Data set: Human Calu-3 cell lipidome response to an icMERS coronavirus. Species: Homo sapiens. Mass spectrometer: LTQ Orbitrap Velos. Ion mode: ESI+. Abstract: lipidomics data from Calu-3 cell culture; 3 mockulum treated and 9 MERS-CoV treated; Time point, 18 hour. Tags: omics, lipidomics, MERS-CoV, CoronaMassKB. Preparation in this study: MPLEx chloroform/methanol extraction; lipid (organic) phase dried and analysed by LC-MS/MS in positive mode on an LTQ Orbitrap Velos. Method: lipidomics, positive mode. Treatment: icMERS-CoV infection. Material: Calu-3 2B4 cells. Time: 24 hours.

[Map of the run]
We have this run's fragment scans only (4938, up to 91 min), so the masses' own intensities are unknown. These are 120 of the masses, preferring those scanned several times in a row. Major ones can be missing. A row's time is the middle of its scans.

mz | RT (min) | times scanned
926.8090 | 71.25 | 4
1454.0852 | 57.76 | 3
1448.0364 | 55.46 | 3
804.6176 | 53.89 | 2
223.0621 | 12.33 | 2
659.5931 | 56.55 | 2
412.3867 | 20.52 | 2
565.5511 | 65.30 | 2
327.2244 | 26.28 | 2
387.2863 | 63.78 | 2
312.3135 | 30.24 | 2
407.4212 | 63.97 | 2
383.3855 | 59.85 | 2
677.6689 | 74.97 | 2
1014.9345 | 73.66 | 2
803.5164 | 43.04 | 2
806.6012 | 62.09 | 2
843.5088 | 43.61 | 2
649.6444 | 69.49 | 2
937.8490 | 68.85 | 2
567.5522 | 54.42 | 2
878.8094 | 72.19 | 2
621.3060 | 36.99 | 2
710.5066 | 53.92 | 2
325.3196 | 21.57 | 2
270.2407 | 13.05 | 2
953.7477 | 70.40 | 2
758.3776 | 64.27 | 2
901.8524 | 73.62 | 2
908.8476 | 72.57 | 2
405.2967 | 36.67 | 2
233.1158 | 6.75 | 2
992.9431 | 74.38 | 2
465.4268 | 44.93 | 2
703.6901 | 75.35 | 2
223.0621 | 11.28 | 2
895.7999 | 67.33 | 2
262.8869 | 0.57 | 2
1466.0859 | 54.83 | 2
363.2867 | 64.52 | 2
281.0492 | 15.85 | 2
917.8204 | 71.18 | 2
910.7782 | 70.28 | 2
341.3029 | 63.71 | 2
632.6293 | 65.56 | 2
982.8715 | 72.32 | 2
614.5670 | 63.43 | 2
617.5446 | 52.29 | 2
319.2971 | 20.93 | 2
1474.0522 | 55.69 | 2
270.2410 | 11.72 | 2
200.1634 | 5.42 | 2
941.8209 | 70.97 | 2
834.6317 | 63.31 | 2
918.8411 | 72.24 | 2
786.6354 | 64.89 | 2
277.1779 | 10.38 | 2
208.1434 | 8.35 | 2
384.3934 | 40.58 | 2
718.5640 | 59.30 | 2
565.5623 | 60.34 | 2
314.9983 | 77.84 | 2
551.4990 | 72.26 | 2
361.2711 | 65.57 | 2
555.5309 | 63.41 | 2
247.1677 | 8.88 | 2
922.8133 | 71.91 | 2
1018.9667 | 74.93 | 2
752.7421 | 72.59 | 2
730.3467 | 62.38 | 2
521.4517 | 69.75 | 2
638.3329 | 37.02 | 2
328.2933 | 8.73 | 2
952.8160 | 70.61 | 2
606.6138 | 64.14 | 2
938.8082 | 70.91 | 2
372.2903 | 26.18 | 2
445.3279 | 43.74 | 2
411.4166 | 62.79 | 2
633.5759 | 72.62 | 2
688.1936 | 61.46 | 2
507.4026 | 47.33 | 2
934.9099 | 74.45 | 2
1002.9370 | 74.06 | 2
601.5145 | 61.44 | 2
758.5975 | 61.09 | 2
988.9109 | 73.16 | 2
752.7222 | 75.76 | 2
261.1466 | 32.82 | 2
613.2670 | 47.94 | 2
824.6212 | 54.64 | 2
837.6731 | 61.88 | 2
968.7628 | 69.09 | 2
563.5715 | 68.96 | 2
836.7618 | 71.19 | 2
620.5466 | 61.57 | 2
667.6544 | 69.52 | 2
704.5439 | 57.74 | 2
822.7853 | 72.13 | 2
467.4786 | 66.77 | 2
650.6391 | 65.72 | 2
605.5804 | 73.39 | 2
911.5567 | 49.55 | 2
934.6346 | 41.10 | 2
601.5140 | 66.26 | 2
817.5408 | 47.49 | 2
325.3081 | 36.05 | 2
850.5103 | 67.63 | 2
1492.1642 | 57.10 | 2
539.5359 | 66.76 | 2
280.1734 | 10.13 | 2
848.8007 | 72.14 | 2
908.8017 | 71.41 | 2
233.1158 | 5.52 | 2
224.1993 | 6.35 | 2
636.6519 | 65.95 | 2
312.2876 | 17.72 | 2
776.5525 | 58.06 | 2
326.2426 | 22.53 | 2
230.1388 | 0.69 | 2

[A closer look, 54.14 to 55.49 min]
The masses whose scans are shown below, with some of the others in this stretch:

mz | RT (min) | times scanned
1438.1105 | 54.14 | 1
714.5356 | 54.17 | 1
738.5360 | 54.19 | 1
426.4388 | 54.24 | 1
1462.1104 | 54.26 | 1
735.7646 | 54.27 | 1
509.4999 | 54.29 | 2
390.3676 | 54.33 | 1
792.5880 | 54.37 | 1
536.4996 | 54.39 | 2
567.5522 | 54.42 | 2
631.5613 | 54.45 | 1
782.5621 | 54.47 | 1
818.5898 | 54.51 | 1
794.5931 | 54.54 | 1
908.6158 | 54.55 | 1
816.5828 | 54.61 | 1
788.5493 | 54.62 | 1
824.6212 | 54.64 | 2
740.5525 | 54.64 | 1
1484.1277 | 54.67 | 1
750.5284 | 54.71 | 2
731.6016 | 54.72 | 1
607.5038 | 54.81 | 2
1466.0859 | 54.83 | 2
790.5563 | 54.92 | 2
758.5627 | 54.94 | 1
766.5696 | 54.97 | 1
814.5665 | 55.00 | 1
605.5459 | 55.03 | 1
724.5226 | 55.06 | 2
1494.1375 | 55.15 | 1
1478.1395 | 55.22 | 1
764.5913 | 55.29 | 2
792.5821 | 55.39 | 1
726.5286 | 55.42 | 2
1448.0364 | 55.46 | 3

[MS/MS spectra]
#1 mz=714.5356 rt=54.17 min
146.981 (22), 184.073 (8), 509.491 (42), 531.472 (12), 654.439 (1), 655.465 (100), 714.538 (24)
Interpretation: Likely the lipid PC O-30:0 (C38H78NO7P, [M+Na]+).
Peaks:
  146.981 = C2H5NaO4P+
  509.491 = C33H65O3+
  531.472 = C33H64NaO3+ (loss of C5H14NO4P)
  655.465 = C35H69NaO7P+ (loss of C3H9N)
  714.538 = C38H78NNaO7P+ precursor

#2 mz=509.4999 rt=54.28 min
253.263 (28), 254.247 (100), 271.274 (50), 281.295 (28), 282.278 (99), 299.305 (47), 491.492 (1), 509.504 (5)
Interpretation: [M+H]+ of C32H64N2O2; probably N-[2-(tetradecanoylamino)ethyl]hexadecanamide, CCCCCCCCCCCCCCCC(=O)NCCNC(=O)CCCCCCCCCCCCC or a near isomer.
Peaks:
  253.263 = C16H33N2+
  254.247 = C16H32NO+
  271.274 = C16H35N2O+
  281.295 = C18H37N2+
  282.278 = C18H36NO+
  299.305 = C18H39N2O+
  509.504 = C32H65N2O2+ precursor

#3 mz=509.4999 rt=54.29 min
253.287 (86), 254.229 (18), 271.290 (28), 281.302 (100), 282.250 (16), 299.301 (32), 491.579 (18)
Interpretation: Composition C32H65N2O2+; not identified further. This scan alone may not settle the call. Some main peaks are unassigned, so the spectrum may be mixed.

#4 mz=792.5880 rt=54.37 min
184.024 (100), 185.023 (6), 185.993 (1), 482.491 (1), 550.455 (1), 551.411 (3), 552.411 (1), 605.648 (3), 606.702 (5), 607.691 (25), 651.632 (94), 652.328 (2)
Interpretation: Tentative composition C46H83NO7P+. Another ion of the same compound would help confirm this.

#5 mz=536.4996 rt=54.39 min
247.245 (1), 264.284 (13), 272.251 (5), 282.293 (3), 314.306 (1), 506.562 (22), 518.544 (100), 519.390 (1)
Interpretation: Composition C34H66NO3+; not identified further. This scan alone may not settle the call. Some main peaks are unassigned, so the spectrum may be mixed.

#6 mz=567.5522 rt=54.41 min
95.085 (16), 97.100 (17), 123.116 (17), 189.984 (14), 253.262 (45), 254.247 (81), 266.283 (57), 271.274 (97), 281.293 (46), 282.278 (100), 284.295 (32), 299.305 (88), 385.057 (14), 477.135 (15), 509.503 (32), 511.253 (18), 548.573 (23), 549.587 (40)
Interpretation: Reads as inorganic or metal-containing ion. This scan alone may not settle the call.

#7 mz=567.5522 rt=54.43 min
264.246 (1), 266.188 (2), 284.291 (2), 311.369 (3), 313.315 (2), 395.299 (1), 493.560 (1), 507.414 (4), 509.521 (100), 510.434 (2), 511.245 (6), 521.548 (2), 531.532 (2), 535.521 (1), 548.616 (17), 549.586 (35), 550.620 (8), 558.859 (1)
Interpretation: Reads as inorganic or metal-containing ion. This scan alone may not settle the call.

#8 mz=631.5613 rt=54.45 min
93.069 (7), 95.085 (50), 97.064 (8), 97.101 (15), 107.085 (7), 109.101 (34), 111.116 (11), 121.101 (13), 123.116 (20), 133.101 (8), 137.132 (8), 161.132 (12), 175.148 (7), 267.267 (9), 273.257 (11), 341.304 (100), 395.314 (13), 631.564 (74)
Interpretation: Ion C41H75O4+, likely [M+H-H2O]+ of C41H76O5; structure open.
Peaks:
  93.069 = C7H9+
  95.085 = C7H11+
  97.064 = C6H9O+
  97.101 = C7H13+
  107.085 = C8H11+
  109.101 = C8H13+
  111.116 = C8H15+
  121.101 = C9H13+
  123.116 = C9H15+
  133.101 = C10H13+
  137.132 = C10H17+
  161.132 = C12H17+
  175.148 = C13H19+
  267.267 = C18H35O+
  273.257 = C20H33+
  341.304 = C21H41O3+
  395.314 = C24H43O4+
  631.564 = C41H75O4+ precursor

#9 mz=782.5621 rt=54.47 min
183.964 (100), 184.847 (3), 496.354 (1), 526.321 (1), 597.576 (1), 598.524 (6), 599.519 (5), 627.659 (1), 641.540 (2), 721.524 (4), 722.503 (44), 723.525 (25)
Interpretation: Likely the lipid PC 36:4 (C44H80NO8P, [M+H]+). This scan alone may not settle the call.
Peaks:
  183.964 = C2H3NO7P+
  599.519 = C43H67O+

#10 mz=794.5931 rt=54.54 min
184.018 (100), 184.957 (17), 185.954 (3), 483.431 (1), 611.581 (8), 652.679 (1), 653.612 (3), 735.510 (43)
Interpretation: Tentative composition C46H83NO7P+. The selected precursor is its M+2 isotope peak.

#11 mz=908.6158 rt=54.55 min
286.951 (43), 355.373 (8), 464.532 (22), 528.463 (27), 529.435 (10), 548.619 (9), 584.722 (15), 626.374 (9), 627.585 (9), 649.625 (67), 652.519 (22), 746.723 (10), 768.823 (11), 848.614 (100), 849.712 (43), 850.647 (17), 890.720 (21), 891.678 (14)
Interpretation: A weak lead: PI 38:2, C47H87O13P, [M+NH4]+.
Peaks:
  529.435 = C31H62O4P+
  627.585 = C46H75+
  649.625 = C46H81O+
  652.519 = C39H73O5P+•

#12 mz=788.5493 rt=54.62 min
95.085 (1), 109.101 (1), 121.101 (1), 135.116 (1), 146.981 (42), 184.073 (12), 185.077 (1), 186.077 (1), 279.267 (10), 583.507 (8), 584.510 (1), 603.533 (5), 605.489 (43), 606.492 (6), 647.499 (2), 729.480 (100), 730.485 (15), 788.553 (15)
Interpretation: Likely the lipid PC O-36:5 (C44H80NO7P, [M+Na]+).
Peaks:
  146.981 = C2H5NaO4P+
  279.267 = C19H35O+
  603.533 = C39H71O4+ (loss of C5H9NNaO3P)
  729.480 = C41H71NaO7P+ (loss of C3H9N)
  788.553 = C44H80NNaO7P+ precursor

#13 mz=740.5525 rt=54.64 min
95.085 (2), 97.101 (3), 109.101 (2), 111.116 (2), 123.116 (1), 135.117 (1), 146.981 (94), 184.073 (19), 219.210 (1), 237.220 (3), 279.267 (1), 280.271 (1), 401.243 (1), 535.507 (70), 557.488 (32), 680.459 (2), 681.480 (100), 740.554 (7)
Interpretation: A weak lead: PC O-32:1, C40H80NO7P, [M+Na]+.
Peaks:
  146.981 = C2H5NaO4P+
  681.480 = C37H71NaO7P+ (loss of C3H9N)
  740.554 = C40H80NNaO7P+ precursor

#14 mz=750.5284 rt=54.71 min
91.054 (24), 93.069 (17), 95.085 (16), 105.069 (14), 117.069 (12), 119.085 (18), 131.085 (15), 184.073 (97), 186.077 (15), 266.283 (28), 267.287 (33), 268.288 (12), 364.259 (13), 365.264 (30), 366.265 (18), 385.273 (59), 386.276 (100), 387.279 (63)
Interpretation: Low-mass fragments fit 131.085 C10H11+, 119.085 C9H11+, 117.069 C9H9+, 105.069 C8H9+, 95.085 C7H11+, 93.069 C7H9+, 91.054 C7H7+. Commonly read as 91.054 (benzyl or tropylium), though other structures fit. Formula: undetermined. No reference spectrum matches.

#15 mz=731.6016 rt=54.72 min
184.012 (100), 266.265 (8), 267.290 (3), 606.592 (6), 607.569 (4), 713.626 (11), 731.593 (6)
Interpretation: Composition C41H84N2O6P+; not identified further. This scan alone may not settle the call.

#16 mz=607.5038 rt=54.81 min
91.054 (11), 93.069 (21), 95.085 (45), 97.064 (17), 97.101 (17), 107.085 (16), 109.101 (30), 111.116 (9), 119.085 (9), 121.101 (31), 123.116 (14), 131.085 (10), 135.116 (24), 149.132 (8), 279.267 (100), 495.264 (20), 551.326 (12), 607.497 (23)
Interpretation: Tentative composition C41H67O3+.
Peaks:
  91.054 = C7H7+
  93.069 = C7H9+
  95.085 = C7H11+
  97.064 = C6H9O+
  97.101 = C7H13+
  107.085 = C8H11+
  109.101 = C8H13+
  111.116 = C8H15+
  119.085 = C9H11+
  121.101 = C9H13+
  123.116 = C9H15+
  131.085 = C10H11+
  135.116 = C10H15+
  149.132 = C11H17+
  279.267 = C19H35O+

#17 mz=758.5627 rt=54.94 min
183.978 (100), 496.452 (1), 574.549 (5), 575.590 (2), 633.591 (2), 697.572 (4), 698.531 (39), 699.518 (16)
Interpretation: A weak lead: PC 34:2, C42H80NO8P, [M+H]+. This scan alone may not settle the call.
Peaks:
  699.518 = C39H74NO7P+•

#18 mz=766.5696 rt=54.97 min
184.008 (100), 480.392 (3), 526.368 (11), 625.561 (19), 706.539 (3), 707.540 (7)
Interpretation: Tentative composition C44H81NO7P+. This scan alone may not settle the call.

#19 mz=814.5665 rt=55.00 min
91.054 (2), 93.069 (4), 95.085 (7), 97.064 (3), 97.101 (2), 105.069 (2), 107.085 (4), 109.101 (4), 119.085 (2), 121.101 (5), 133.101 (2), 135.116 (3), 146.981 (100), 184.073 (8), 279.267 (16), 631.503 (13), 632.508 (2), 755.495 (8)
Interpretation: Likely the lipid PC O-38:6 (C46H82NO7P, [M+Na]+).
Peaks:
  93.069 = C7H9+
  95.085 = C7H11+
  109.101 = C8H13+
  121.101 = C9H13+
  146.981 = C2H5NaO4P+
  279.267 = C19H35O+
  755.495 = C43H73NaO7P+ (loss of C3H9N)

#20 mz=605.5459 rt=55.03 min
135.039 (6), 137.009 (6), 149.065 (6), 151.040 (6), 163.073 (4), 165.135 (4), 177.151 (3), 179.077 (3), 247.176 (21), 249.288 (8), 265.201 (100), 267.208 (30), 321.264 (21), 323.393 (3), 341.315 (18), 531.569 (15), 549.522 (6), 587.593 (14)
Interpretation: Composition C39H73O4+; not identified further. This scan alone may not settle the call.

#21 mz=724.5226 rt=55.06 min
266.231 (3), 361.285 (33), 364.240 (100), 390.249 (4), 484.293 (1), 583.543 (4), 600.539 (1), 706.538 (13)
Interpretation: Tentative composition C41H75NO7P+. This scan alone may not settle the call.
Peaks:
  361.285 = C20H42O3P+

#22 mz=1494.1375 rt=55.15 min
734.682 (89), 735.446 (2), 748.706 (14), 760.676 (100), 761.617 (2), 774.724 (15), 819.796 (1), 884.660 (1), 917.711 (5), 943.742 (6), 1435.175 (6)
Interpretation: Tentative composition C80H164N2NaO16P2+. Another ion of the same compound would help confirm this. Some main peaks are unassigned, so the spectrum may be mixed.

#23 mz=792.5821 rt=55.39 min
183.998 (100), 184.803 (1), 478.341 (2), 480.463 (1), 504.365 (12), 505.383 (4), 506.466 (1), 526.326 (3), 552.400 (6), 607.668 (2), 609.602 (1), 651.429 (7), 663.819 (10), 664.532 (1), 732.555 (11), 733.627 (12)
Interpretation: Tentative composition C46H83NO7P+. This scan alone may not settle the call. Some main peaks are unassigned, so the spectrum may be mixed.

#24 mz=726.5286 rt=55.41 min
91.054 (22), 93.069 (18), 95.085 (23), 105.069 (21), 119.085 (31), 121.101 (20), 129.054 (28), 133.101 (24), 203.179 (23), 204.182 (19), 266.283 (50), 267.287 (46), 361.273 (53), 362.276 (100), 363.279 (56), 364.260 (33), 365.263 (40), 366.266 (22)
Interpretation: Tentative composition C41H75NO7P+. The selected precursor is its M+2 isotope peak.

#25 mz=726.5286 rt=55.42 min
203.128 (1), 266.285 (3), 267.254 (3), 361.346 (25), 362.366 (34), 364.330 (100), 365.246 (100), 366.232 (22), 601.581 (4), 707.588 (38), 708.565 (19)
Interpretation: Tentative composition C41H75NO7P+. The selected precursor is its M+2 isotope peak.

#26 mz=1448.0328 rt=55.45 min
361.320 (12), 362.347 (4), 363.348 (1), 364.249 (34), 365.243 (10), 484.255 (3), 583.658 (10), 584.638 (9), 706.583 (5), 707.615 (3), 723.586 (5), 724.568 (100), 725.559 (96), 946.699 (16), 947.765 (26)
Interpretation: Composition C82H149N2O14P2+; not identified further. Another ion of the same compound would help confirm this. Some main peaks are unassigned, so the spectrum may be mixed.

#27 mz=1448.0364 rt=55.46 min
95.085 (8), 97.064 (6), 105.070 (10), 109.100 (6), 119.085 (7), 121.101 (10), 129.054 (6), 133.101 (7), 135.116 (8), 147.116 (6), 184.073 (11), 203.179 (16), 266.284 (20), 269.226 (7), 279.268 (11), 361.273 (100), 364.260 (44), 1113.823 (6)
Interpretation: Likely the lipid PE O-36:5 (C41H74NO7P, [2M+H]+). Another ion of the same compound would help confirm this.
Peaks:
  95.085 = C7H11+
  97.064 = C6H9O+
  105.070 = C8H9+
  109.100 = C8H13+
  119.085 = C9H11+
  121.101 = C9H13+
  129.054 = C6H9O3+
  133.101 = C10H13+
  135.116 = C10H15+
  147.116 = C11H15+
  184.073 = C5H15NO4P+
  203.179 = C15H23+
  266.284 = C18H36N+
  279.268 = C19H35O+
  361.273 = C23H37O3+
  364.260 = C18H39NO4P+

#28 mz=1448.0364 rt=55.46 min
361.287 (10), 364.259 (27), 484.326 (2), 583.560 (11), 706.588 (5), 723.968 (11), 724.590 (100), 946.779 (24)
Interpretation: Tentative composition C82H149N2O14P2+. Another ion of the same compound would help confirm this. Some main peaks are unassigned, so the spectrum may be mixed.

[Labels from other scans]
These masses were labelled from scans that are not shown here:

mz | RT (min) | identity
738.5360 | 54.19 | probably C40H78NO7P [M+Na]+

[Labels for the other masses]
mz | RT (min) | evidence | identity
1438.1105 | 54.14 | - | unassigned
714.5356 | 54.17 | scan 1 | likely PC O-30:0, C38H78NO7P [M+Na]+
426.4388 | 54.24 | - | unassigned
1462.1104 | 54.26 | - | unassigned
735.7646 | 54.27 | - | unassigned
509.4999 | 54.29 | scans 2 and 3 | likely N-[2-(tetradecanoylamino)ethyl]hexadecanamide or an isomer, C32H64N2O2 [M+H]+, usually a lab contaminant
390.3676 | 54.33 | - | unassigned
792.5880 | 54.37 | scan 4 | tentatively C46H83NO7P+
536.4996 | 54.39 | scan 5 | probably C34H66NO3+ (the spectrum may be mixed)
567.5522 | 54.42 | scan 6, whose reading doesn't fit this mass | unassigned
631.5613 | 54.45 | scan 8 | probably C41H76O5 [M+H-H2O]+
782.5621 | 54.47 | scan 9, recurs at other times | likely PC 36:4, C44H80NO8P [M+H]+ (perhaps background, or a peak's tail)
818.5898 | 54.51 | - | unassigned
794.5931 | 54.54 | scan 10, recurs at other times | perhaps an isotope peak of C46H83NO7P+ (perhaps background, or a peak's tail)
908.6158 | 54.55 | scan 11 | tentatively PI 38:2, C47H87O13P [M+NH4]+
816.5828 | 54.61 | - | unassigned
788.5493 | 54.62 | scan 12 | likely PC O-36:5, C44H80NO7P [M+Na]+
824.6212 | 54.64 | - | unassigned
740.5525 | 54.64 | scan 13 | tentatively PC O-32:1, C40H80NO7P [M+Na]+
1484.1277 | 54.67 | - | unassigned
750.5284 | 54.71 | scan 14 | unassigned
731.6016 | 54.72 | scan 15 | probably C41H84N2O6P+
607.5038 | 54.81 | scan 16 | tentatively C41H67O3+
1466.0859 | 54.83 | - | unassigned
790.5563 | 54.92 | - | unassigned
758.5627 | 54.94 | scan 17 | tentatively PC 34:2, C42H80NO8P [M+H]+
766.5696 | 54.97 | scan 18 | tentatively C44H81NO7P+
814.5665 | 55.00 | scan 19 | likely PC O-38:6, C46H82NO7P [M+Na]+
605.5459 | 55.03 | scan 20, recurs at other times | probably C39H73O4+ (perhaps background, or a peak's tail)
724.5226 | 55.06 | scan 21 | tentatively C41H75NO7P+
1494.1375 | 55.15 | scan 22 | tentatively C80H164N2NaO16P2+ (the spectrum may be mixed)
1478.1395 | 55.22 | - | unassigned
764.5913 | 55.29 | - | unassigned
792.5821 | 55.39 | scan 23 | tentatively C46H83NO7P+ (the spectrum may be mixed)
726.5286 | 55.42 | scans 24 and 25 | perhaps an isotope peak of C41H75NO7P+
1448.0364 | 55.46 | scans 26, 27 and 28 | likely PE O-36:5, C41H74NO7P [2M+H]+